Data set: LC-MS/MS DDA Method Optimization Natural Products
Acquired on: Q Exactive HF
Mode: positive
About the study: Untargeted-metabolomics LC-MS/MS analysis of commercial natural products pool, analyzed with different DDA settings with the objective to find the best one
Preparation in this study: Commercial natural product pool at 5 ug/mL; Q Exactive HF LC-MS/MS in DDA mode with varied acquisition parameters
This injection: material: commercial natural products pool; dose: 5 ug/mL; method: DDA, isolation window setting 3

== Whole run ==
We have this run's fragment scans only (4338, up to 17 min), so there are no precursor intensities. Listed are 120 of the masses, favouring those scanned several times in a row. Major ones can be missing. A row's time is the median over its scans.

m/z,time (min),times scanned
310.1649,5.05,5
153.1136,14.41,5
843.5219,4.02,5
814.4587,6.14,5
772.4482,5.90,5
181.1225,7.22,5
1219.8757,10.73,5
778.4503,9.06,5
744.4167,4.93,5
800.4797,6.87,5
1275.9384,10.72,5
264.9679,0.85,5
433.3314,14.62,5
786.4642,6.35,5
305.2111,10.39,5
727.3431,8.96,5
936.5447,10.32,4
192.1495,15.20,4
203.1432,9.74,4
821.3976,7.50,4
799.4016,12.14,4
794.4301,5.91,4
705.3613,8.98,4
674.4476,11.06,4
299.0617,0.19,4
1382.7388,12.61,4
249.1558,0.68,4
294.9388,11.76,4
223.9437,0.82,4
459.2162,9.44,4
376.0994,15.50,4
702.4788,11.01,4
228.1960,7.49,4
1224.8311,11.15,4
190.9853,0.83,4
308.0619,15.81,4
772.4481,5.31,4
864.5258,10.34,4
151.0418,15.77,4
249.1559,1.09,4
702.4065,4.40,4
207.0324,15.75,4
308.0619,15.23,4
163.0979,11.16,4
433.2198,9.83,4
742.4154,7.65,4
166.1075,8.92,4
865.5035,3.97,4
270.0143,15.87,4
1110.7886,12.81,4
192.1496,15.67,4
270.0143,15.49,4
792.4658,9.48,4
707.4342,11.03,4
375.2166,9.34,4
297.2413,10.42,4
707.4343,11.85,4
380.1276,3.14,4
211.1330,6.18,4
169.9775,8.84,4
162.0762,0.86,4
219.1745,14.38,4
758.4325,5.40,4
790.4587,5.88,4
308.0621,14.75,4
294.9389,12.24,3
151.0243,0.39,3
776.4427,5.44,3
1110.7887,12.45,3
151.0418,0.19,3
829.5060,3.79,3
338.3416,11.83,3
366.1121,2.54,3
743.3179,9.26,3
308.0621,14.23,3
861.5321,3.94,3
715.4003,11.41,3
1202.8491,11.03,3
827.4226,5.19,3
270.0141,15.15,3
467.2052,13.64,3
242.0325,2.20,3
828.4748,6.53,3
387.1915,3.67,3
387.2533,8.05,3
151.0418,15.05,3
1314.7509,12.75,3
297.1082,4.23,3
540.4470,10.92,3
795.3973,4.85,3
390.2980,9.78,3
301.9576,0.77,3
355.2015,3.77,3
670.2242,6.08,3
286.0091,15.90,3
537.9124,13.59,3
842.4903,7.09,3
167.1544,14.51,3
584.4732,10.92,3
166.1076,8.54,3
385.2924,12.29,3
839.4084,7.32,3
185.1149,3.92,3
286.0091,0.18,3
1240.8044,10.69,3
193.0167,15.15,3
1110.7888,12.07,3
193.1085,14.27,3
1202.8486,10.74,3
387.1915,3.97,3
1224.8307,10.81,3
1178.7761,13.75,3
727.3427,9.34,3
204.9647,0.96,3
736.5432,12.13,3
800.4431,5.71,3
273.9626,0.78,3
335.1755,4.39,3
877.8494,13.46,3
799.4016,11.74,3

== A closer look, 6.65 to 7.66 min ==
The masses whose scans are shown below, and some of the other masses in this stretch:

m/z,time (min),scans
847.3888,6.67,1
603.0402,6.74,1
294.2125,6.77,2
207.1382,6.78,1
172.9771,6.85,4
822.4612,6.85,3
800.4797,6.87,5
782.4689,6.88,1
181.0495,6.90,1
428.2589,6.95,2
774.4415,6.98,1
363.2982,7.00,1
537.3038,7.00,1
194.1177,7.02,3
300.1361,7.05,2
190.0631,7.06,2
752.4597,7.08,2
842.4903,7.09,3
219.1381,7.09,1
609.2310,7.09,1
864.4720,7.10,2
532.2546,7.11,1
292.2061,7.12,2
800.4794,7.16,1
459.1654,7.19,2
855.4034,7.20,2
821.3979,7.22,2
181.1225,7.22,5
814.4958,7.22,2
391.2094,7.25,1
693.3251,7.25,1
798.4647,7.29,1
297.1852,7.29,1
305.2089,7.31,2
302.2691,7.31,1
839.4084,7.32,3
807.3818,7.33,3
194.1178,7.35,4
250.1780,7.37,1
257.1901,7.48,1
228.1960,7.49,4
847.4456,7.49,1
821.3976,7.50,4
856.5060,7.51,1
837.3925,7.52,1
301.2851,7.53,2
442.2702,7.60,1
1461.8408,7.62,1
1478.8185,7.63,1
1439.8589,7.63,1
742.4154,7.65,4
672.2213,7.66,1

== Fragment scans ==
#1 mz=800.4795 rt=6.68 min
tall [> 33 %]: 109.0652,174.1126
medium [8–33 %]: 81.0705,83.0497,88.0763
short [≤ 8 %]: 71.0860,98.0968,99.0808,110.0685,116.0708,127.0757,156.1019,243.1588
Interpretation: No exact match. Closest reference: Turimycin H-5, COC1C(O)CC(=O)OC(C)CC=CC=CC(O)C(C)CC(CC=O)C1OC1OC(C)C(OC2CC(C)(O)C(OC(=O)CC(C)C)C(C)O2)C(N(C)C)C1O ([M+H]+ 786.4634), shifted by +14.0157 (+CH2). That gives C41H69NO14 ([M+H]+). Reads as one more CH2 (methylated form or homolog).
Peaks: 71.0860: C5H11+; 81.0705: C6H9+; 83.0497: C5H7O+; 88.0763: C4H10NO+; 98.0968: C6H12N+; 99.0808: C6H11O+; 109.0652: C7H9O+; 116.0708: C5H10NO2+; 127.0757: C7H11O2+; 156.1019: C8H14NO2+; 174.1126: C8H16NO3+; 243.1588: C13H23O4+

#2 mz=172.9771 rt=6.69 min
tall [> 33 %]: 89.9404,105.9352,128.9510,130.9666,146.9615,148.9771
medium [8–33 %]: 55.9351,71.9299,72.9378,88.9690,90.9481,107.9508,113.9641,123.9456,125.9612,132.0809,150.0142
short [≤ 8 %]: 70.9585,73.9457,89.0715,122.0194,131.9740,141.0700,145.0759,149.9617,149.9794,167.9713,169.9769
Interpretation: Likely inorganic or metal-containing ion. Confidence 0.80.

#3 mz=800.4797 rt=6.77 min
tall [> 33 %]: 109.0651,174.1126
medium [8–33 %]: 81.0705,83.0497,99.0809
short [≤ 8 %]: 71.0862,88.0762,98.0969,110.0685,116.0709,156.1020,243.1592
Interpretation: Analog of Turimycin H-5 (COC1C(O)CC(=O)OC(C)CC=CC=CC(O)C(C)CC(CC=O)C1OC1OC(C)C(OC2CC(C)(O)C(OC(=O)CC(C)C)C(C)O2)C(N(C)C)C1O); mass difference +14.0157, +CH2. Ion C41H70NO14+, neutral C41H69NO14. Reads as one more CH2 (methylated form or homolog).
Peaks: 71.0862: C5H11+; 81.0705: C6H9+; 83.0497: C5H7O+; 88.0762: C4H10NO+; 98.0969: C6H12N+; 99.0809: C6H11O+; 109.0651: C7H9O+; 116.0709: C5H10NO2+; 156.1020: C8H14NO2+; 174.1126: C8H16NO3+; 243.1592: C13H23O4+

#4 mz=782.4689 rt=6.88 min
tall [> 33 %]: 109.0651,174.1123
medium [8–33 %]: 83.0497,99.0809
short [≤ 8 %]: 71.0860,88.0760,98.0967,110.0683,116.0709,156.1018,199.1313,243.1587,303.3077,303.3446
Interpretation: Elutes with scan 1, and together they fit one molecule, C41H69NO14, as [M+H]+ there and [M+H-H2O]+ here. That would make the ion C41H68NO13+.
Peaks: 71.0860: C5H11+; 83.0497: C5H7O+; 88.0760: C4H10NO+; 99.0809: C6H11O+; 109.0651: C7H9O+; 116.0709: C5H10NO2+; 156.1018: C8H14NO2+; 174.1123: C8H16NO3+; 243.1587: C13H23O4+

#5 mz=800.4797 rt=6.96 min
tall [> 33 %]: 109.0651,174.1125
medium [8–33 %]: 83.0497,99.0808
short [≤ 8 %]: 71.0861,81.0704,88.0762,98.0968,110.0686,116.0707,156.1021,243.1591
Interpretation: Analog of Turimycin H-5 (COC1C(O)CC(=O)OC(C)CC=CC=CC(O)C(C)CC(CC=O)C1OC1OC(C)C(OC2CC(C)(O)C(OC(=O)CC(C)C)C(C)O2)C(N(C)C)C1O); mass difference +14.0157, +CH2. Likely C41H69NO14, observed as [M+H]+. Likely change: one more CH2 (methylated form or homolog).
Peaks: 71.0861: C5H11+; 81.0704: C6H9+; 83.0497: C5H7O+; 88.0762: C4H10NO+; 98.0968: C6H12N+; 99.0808: C6H11O+; 109.0651: C7H9O+; 116.0707: C5H10NO2+; 156.1021: C8H14NO2+; 174.1125: C8H16NO3+; 243.1591: C13H23O4+

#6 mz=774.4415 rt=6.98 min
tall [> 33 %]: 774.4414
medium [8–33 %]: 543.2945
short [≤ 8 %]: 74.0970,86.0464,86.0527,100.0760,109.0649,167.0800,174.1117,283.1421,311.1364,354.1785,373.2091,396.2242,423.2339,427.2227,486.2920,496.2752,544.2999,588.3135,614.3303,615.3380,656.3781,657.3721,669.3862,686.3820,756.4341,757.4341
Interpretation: Ion C41H61N5NaO8+, likely [M+Na]+ of C41H61N5O8; structure open. Confidence 0.97. Class: Carboxylic acids and derivatives.
Peaks: 74.0970: C4H12N+; 100.0760: C5H10NO+; 109.0649: C7H9O+; 167.0800: C6H12N2NaO2+; 283.1421: C15H20N2NaO2+; 373.2091: C16H29N4O6+; 396.2242: C18H30N5O5+; 427.2227: C24H31N2O5+; 496.2752: C21H39N5NaO7+; 615.3380: C30H48N4NaO8+; 656.3781: C36H51N5NaO5+; 686.3820: C40H52N3O7+; 756.4341: C41H59N5NaO7+ (loss of H2O); 774.4414: C41H61N5NaO8+ (precursor)

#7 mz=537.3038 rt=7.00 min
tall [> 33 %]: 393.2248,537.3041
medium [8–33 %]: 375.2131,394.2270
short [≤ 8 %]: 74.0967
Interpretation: Ion C27H46NaO9+, likely [M+Na]+ of C27H46O9; structure open. Confidence 0.99.
Peaks: 393.2248: C20H34NaO6+; 537.3041: C27H46NaO9+ (precursor)
Ranked candidates for C27H46O9 [M+Na]+: CCC1CC(C)C(O)C=CC=CCC(C)OC(=O)CC(O)C(OC)C1OC1CC(C)(O)C(O)C(C)O1 (0.20); none of these (0.80)

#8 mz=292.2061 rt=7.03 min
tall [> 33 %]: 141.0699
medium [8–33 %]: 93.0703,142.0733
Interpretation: Putatively Terbinafine (C21H25N, [M+H]+): C(C=CC#CC(C)(C)C)N(C)Cc1cccc2ccccc12.
Peaks: 93.0703: C7H9+; 141.0699: C11H9+

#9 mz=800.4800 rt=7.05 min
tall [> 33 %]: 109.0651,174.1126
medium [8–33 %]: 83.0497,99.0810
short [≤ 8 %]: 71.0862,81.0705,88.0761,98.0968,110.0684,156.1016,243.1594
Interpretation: Level 3: related to the [M+H]+ ion of Turimycin H-5, COC1C(O)CC(=O)OC(C)CC=CC=CC(O)C(C)CC(CC=O)C1OC1OC(C)C(OC2CC(C)(O)C(OC(=O)CC(C)C)C(C)O2)C(N(C)C)C1O, with +CH2 (+14.0157 Da). Formula C41H69NO14, [M+H]+. Suggests one more CH2 (methylated form or homolog).
Peaks: 71.0862: C5H11+; 81.0705: C6H9+; 83.0497: C5H7O+; 88.0761: C4H10NO+; 98.0968: C6H12N+; 99.0810: C6H11O+; 109.0651: C7H9O+; 156.1016: C8H14NO2+; 174.1126: C8H16NO3+; 243.1594: C13H23O4+

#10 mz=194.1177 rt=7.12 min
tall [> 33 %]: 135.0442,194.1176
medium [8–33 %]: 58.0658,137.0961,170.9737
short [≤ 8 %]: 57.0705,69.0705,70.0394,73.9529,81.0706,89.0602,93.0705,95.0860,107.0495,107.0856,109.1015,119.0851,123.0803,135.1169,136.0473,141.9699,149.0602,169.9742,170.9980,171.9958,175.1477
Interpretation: The ion is C11H16NO2+. Confidence 1.00.
Peaks: 57.0705: C4H9+; 58.0658: C3H8N+; 69.0705: C5H9+; 81.0706: C6H9+; 95.0860: C7H11+ (loss of C4H5NO2); 107.0495: C7H7O+ (loss of C4H9NO); 107.0856: C8H11+ (loss of C3H5NO2); 109.1015: C8H13+ (loss of C3H3NO2); 119.0851: C9H11+ (loss of C2H5NO2); 123.0803: C8H11O+ (loss of C3H5NO); 135.0442: C8H7O2+ (loss of C3H9N); 135.1169: C10H15+ (loss of CHNO2); 137.0961: C9H13O+ (loss of C2H3NO); 149.0602: C9H9O2+ (loss of C2H7N); 194.1176: C11H16NO2+ (precursor)
Ranked candidates for C11H16NO2 [M]+: (4-carboxyphenyl)methyl-trimethylazanium, C[N+](C)(C)Cc1ccc(C(=O)O)cc1 (0.28); none of these (0.72)

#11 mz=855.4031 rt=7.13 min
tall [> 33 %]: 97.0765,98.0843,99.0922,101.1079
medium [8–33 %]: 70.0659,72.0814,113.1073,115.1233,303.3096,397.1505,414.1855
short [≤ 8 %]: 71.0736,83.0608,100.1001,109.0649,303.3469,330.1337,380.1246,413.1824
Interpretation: The ion is C43H59N4O14+. Confidence 0.93.
Peaks: 70.0659: C4H8N+; 72.0814: C4H10N+; 83.0608: C4H7N2+; 97.0765: C5H9N2+; 99.0922: C5H11N2+; 101.1079: C5H13N2+; 109.0649: C7H9O+; 113.1073: C6H13N2+; 115.1233: C6H15N2+; 330.1337: C18H20NO5+; 380.1246: C20H18N3O5+; 414.1855: C30H24NO+

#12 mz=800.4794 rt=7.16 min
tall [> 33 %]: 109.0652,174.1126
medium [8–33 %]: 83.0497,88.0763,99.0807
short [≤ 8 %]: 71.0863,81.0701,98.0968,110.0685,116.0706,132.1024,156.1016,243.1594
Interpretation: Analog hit: Turimycin H-5 | COC1C(O)CC(=O)OC(C)CC=CC=CC(O)C(C)CC(CC=O)C1OC1OC(C)C(OC2CC(C)(O)C(OC(=O)CC(C)C)C(C)O2)C(N(C)C)C1O | [M+H]+ | delta +14.0157 | +CH2. Likely C41H69NO14, observed as [M+H]+. Likely change: one more CH2 (methylated form or homolog).
Peaks: 71.0863: C5H11+; 81.0701: C6H9+; 83.0497: C5H7O+; 88.0763: C4H10NO+; 98.0968: C6H12N+; 99.0807: C6H11O+; 109.0652: C7H9O+; 116.0706: C5H10NO2+; 132.1024: C6H14NO2+; 156.1016: C8H14NO2+; 174.1126: C8H16NO3+; 243.1594: C13H23O4+

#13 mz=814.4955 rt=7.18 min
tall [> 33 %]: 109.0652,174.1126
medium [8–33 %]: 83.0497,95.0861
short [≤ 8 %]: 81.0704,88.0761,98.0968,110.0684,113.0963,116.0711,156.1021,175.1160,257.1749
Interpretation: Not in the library, but it fragments like Turimycin H-5 (COC1C(O)CC(=O)OC(C)CC=CC=CC(O)C(C)CC(CC=O)C1OC1OC(C)C(OC2CC(C)(O)C(OC(=O)CC(C)C)C(C)O2)C(N(C)C)C1O) offset by +28.0313 = +C2H4. So [M+H]+ of C42H71NO14. The link is tentative.
Peaks: 81.0704: C6H9+; 83.0497: C5H7O+; 88.0761: C4H10NO+; 98.0968: C6H12N+; 109.0652: C7H9O+; 113.0963: C7H13O+; 116.0711: C5H10NO2+; 156.1021: C8H14NO2+; 174.1126: C8H16NO3+; 257.1749: C14H25O4+

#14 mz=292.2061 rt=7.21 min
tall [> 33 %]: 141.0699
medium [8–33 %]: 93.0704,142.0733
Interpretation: [M+H]+, C21H25N, CN(CC=CC#CC(C)(C)C)Cc1cccc2ccccc12, Terbinafine [level 2].
Peaks: 93.0704: C7H9+; 141.0699: C11H9+

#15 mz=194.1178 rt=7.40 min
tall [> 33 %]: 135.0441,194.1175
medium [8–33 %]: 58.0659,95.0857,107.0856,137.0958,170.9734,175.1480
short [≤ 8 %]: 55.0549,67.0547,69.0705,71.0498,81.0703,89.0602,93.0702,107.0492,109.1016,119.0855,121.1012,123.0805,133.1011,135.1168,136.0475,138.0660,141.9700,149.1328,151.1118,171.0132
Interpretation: The ion is C11H16NO2+. Confidence 1.00.
Peaks: 55.0549: C4H7+; 58.0659: C3H8N+; 67.0547: C5H7+; 69.0705: C5H9+; 81.0703: C6H9+; 93.0702: C7H9+; 95.0857: C7H11+ (loss of C4H5NO2); 107.0492: C7H7O+ (loss of C4H9NO); 107.0856: C8H11+ (loss of C3H5NO2); 109.1016: C8H13+ (loss of C3H3NO2); 119.0855: C9H11+ (loss of C2H5NO2); 121.1012: C9H13+ (loss of C2H3NO2); 123.0805: C8H11O+ (loss of C3H5NO); 133.1011: C10H13+ (loss of CH3NO2); 135.0441: C8H7O2+ (loss of C3H9N); 135.1168: C10H15+ (loss of CHNO2); 137.0958: C9H13O+ (loss of C2H3NO); 151.1118: C10H15O+ (loss of HNCO); 194.1175: C11H16NO2+ (precursor)

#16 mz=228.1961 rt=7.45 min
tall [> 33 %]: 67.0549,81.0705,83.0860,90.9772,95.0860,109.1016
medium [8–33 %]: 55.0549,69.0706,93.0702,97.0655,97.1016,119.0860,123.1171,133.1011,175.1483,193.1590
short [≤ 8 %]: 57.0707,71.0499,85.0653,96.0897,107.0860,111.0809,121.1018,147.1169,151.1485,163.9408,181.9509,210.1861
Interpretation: The ion is C13H26NO2+. Confidence 1.00.
Peaks: 55.0549: C4H7+; 57.0707: C4H9+; 67.0549: C5H7+; 69.0706: C5H9+; 71.0499: C4H7O+; 81.0705: C6H9+; 83.0860: C6H11+; 85.0653: C5H9O+; 93.0702: C7H9+; 95.0860: C7H11+; 97.0655: C6H9O+; 97.1016: C7H13+; 107.0860: C8H11+; 109.1016: C8H13+; 111.0809: C7H11O+; 119.0860: C9H11+; 121.1018: C9H13+; 123.1171: C9H15+; 133.1011: C10H13+; 147.1169: C11H15+; 151.1485: C11H19+ (loss of C2H7NO2); 175.1483: C13H19+ (loss of 2 H2O + NH3); 193.1590: C13H21O+ (loss of H2O + NH3); 210.1861: C13H24NO+ (loss of H2O)

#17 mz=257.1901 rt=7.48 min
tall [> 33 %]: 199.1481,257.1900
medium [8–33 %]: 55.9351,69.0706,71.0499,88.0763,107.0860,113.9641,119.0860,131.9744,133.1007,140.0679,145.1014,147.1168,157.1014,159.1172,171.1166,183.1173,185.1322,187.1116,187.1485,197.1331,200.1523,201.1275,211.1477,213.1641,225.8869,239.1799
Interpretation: The ion is C18H25O+. Confidence 0.99.
Peaks: 69.0706: C5H9+; 71.0499: C4H7O+; 107.0860: C8H11+; 119.0860: C9H11+; 133.1007: C10H13+; 145.1014: C11H13+; 147.1168: C11H15+; 157.1014: C12H13+; 159.1172: C12H15+ (loss of C6H10O); 171.1166: C13H15+ (loss of C5H10O); 183.1173: C14H15+ (loss of C4H10O); 185.1322: C14H17+ (loss of C4H8O); 187.1116: C13H15O+ (loss of C5H10); 187.1485: C14H19+ (loss of C4H6O); 197.1331: C15H17+ (loss of C3H8O); 199.1481: C15H19+ (loss of C3H6O); 201.1275: C14H17O+ (loss of C4H8); 211.1477: C16H19+ (loss of C2H6O); 213.1641: C16H21+ (loss of C2H4O); 239.1799: C18H23+ (loss of H2O); 257.1900: C18H25O+ (precursor)
Ranked candidates for C18H26O2 [M+H-H2O]+: CC(=O)C=CC=C(C)C=CC1=C(C)C(O)CCC1(C)C (0.21); CC(=O)C=CC=C(C)C=CC1=C(C)CCC(O)C1(C)C (in silico) (0.03); none of these (0.76)

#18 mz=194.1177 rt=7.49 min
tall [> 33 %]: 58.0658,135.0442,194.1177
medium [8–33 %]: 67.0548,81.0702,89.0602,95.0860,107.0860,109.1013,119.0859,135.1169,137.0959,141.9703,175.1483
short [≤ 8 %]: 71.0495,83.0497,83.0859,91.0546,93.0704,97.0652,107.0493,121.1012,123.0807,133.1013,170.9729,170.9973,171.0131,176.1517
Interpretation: The ion is C11H16NO2+. Confidence 0.98.
Peaks: 58.0658: C3H8N+; 67.0548: C5H7+; 71.0495: C4H7O+; 81.0702: C6H9+; 83.0497: C5H7O+; 83.0859: C6H11+; 91.0546: C7H7+; 93.0704: C7H9+; 95.0860: C7H11+ (loss of C4H5NO2); 97.0652: C6H9O+ (loss of C5H7NO); 107.0493: C7H7O+ (loss of C4H9NO); 107.0860: C8H11+ (loss of C3H5NO2); 109.1013: C8H13+ (loss of C3H3NO2); 119.0859: C9H11+ (loss of C2H5NO2); 121.1012: C9H13+ (loss of C2H3NO2); 123.0807: C8H11O+ (loss of C3H5NO); 133.1013: C10H13+ (loss of CH3NO2); 135.0442: C8H7O2+ (loss of C3H9N); 135.1169: C10H15+ (loss of CHNO2); 137.0959: C9H13O+ (loss of C2H3NO); 194.1177: C11H16NO2+ (precursor)
Ranked candidates for C11H16NO2 [M]+: (4-carboxyphenyl)methyl-trimethylazanium, C[N+](C)(C)Cc1ccc(C(=O)O)cc1 (0.16); none of these (0.84)

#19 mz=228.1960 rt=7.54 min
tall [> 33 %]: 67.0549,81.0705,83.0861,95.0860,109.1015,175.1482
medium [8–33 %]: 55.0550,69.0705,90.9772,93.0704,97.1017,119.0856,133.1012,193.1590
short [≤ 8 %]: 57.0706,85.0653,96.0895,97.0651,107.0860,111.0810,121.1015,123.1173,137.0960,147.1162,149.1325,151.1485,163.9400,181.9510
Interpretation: The ion is C13H26NO2+. Confidence 1.00.
Peaks: 55.0550: C4H7+; 57.0706: C4H9+; 67.0549: C5H7+; 69.0705: C5H9+; 81.0705: C6H9+; 83.0861: C6H11+; 85.0653: C5H9O+; 93.0704: C7H9+; 95.0860: C7H11+; 97.0651: C6H9O+; 97.1017: C7H13+; 107.0860: C8H11+; 109.1015: C8H13+; 111.0810: C7H11O+; 119.0856: C9H11+; 121.1015: C9H13+; 123.1173: C9H15+; 133.1012: C10H13+; 147.1162: C11H15+; 149.1325: C11H17+; 151.1485: C11H19+ (loss of C2H7NO2); 175.1482: C13H19+ (loss of 2 H2O + NH3); 193.1590: C13H21O+ (loss of H2O + NH3)

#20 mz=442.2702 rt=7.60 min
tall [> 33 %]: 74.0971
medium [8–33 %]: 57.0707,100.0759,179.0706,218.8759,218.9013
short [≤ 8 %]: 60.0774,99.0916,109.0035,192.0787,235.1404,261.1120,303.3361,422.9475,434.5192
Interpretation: Fragments with one fitting formula: 100.0759 C5H10NO+, 99.0916 C5H11N2+.

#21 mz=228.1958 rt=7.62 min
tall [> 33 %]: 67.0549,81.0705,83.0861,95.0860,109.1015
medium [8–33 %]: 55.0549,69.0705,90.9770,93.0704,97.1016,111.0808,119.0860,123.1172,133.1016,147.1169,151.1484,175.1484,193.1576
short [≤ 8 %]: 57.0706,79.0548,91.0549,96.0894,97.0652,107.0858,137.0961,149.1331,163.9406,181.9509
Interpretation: The ion is C13H26NO2+. Confidence 1.00.
Peaks: 55.0549: C4H7+; 57.0706: C4H9+; 67.0549: C5H7+; 69.0705: C5H9+; 79.0548: C6H7+; 81.0705: C6H9+; 83.0861: C6H11+; 91.0549: C7H7+; 93.0704: C7H9+; 95.0860: C7H11+; 97.0652: C6H9O+; 97.1016: C7H13+; 107.0858: C8H11+; 109.1015: C8H13+; 111.0808: C7H11O+; 119.0860: C9H11+; 123.1172: C9H15+; 133.1016: C10H13+; 147.1169: C11H15+; 149.1331: C11H17+; 151.1484: C11H19+ (loss of C2H7NO2); 175.1484: C13H19+ (loss of 2 H2O + NH3)

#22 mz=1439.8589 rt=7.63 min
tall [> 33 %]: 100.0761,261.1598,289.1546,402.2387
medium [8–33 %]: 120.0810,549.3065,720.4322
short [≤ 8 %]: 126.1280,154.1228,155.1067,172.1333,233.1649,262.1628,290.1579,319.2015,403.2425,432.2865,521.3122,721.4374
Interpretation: The ion is C80H115N10O14+. Confidence 1.00.
Peaks: 100.0761: C5H10NO+; 120.0810: C8H10N+; 154.1228: C9H16NO+; 155.1067: C9H15O2+; 172.1333: C9H18NO2+; 233.1649: C14H21N2O+; 261.1598: C15H21N2O2+; 289.1546: C16H21N2O3+; 319.2015: C18H27N2O3+; 402.2387: C22H32N3O4+

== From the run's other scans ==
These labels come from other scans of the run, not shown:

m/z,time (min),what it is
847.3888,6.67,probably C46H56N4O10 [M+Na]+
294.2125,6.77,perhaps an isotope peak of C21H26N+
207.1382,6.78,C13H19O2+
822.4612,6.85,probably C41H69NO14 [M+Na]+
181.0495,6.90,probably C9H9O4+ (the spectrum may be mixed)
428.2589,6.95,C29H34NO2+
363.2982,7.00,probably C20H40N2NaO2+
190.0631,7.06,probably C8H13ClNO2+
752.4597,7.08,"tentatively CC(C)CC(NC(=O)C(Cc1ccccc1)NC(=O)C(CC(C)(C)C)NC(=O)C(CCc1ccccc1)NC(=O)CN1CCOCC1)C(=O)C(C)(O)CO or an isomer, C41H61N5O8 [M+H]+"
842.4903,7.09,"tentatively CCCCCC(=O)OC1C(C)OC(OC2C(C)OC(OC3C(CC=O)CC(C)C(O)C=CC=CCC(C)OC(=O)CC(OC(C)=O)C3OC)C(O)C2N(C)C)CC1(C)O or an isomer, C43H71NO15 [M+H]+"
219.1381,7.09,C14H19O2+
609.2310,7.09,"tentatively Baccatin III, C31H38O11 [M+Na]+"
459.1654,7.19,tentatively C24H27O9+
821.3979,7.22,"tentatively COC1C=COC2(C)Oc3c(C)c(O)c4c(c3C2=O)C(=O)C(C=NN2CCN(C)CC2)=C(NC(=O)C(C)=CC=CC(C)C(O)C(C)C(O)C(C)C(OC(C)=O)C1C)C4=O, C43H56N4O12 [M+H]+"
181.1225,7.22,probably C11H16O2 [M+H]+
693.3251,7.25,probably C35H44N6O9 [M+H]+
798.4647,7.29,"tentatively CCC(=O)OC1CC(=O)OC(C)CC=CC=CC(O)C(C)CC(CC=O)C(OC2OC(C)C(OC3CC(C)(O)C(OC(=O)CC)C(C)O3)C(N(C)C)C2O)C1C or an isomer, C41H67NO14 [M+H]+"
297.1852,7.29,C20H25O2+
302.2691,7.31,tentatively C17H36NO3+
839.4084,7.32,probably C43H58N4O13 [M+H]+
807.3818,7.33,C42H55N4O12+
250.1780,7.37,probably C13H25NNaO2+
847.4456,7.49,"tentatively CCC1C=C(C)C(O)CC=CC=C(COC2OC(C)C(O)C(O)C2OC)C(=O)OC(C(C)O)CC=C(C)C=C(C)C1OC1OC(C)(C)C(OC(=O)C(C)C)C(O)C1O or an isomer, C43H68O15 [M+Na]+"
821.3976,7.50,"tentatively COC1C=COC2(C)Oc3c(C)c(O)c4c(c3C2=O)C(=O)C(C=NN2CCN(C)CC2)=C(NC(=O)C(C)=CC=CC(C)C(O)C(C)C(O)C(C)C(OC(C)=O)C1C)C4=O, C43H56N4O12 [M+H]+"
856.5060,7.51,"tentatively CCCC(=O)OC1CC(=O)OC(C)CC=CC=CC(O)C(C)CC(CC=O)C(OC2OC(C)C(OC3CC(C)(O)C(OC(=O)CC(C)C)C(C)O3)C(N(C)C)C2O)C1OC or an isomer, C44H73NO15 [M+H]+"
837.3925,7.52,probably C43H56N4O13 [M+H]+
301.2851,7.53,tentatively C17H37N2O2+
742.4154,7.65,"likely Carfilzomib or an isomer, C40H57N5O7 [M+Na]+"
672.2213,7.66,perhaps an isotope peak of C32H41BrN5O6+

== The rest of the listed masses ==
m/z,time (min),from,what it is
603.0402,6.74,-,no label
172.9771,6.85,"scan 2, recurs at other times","probably an inorganic or metal-containing ion (perhaps background, or a peak's tail)"
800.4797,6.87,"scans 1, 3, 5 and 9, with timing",probably [M+H]+ of the molecule that gives 822.4612 (C41H69NO14)
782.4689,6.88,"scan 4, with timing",probably [M+H-H2O]+ of the molecule that gives 822.4612 (C41H69NO14)
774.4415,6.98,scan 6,probably C41H61N5O8 [M+Na]+
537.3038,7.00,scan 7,probably C27H46O9 [M+Na]+
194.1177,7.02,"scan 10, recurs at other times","C11H16NO2+ (perhaps background, or a peak's tail)"
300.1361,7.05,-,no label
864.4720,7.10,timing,probably [M+Na]+ of the molecule that gives 842.4903 (C43H71NO15)
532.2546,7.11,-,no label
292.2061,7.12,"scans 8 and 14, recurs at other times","putatively Terbinafine, C21H25N [M+H]+ (perhaps background, or a peak's tail)"
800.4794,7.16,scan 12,probably C41H69NO14 [M+H]+
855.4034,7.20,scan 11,C43H59N4O14+
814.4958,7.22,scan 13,probably C42H71NO14 [M+H]+
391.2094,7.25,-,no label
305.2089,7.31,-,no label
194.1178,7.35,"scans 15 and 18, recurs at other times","C11H16NO2+ (perhaps background, or a peak's tail)"
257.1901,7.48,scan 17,C18H25O+
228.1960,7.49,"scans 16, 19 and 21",C13H26NO2+
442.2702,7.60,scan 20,no label
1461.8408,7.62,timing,probably [2M+Na]+ of the molecule that gives 742.4154 (likely Carfilzomib or an isomer)
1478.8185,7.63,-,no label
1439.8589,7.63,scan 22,C80H115N10O14+

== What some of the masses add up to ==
- At 6.85 min, 3 masses probably come from one molecule, C41H69NO14: 822.4612 [M+Na]+, 800.4797 [M+H]+ and 782.4689 [M+H-H2O]+.
- At 7.09 min, 2 masses probably come from one molecule, tentatively CCCCCC(=O)OC1C(C)OC(OC2C(C)OC(OC3C(CC=O)CC(C)C(O)C=CC=CCC(C)OC(=O)CC(OC(C)=O)C3OC)C(O)C2N(C)C)CC1(C)O or an isomer (C43H71NO15): 842.4903 [M+H]+ and 864.4720 [M+Na]+.
- At 7.65 min, 2 masses probably come from one molecule, likely Carfilzomib or an isomer (C40H57N5O7): 742.4154 [M+Na]+ and 1461.8408 [2M+Na]+.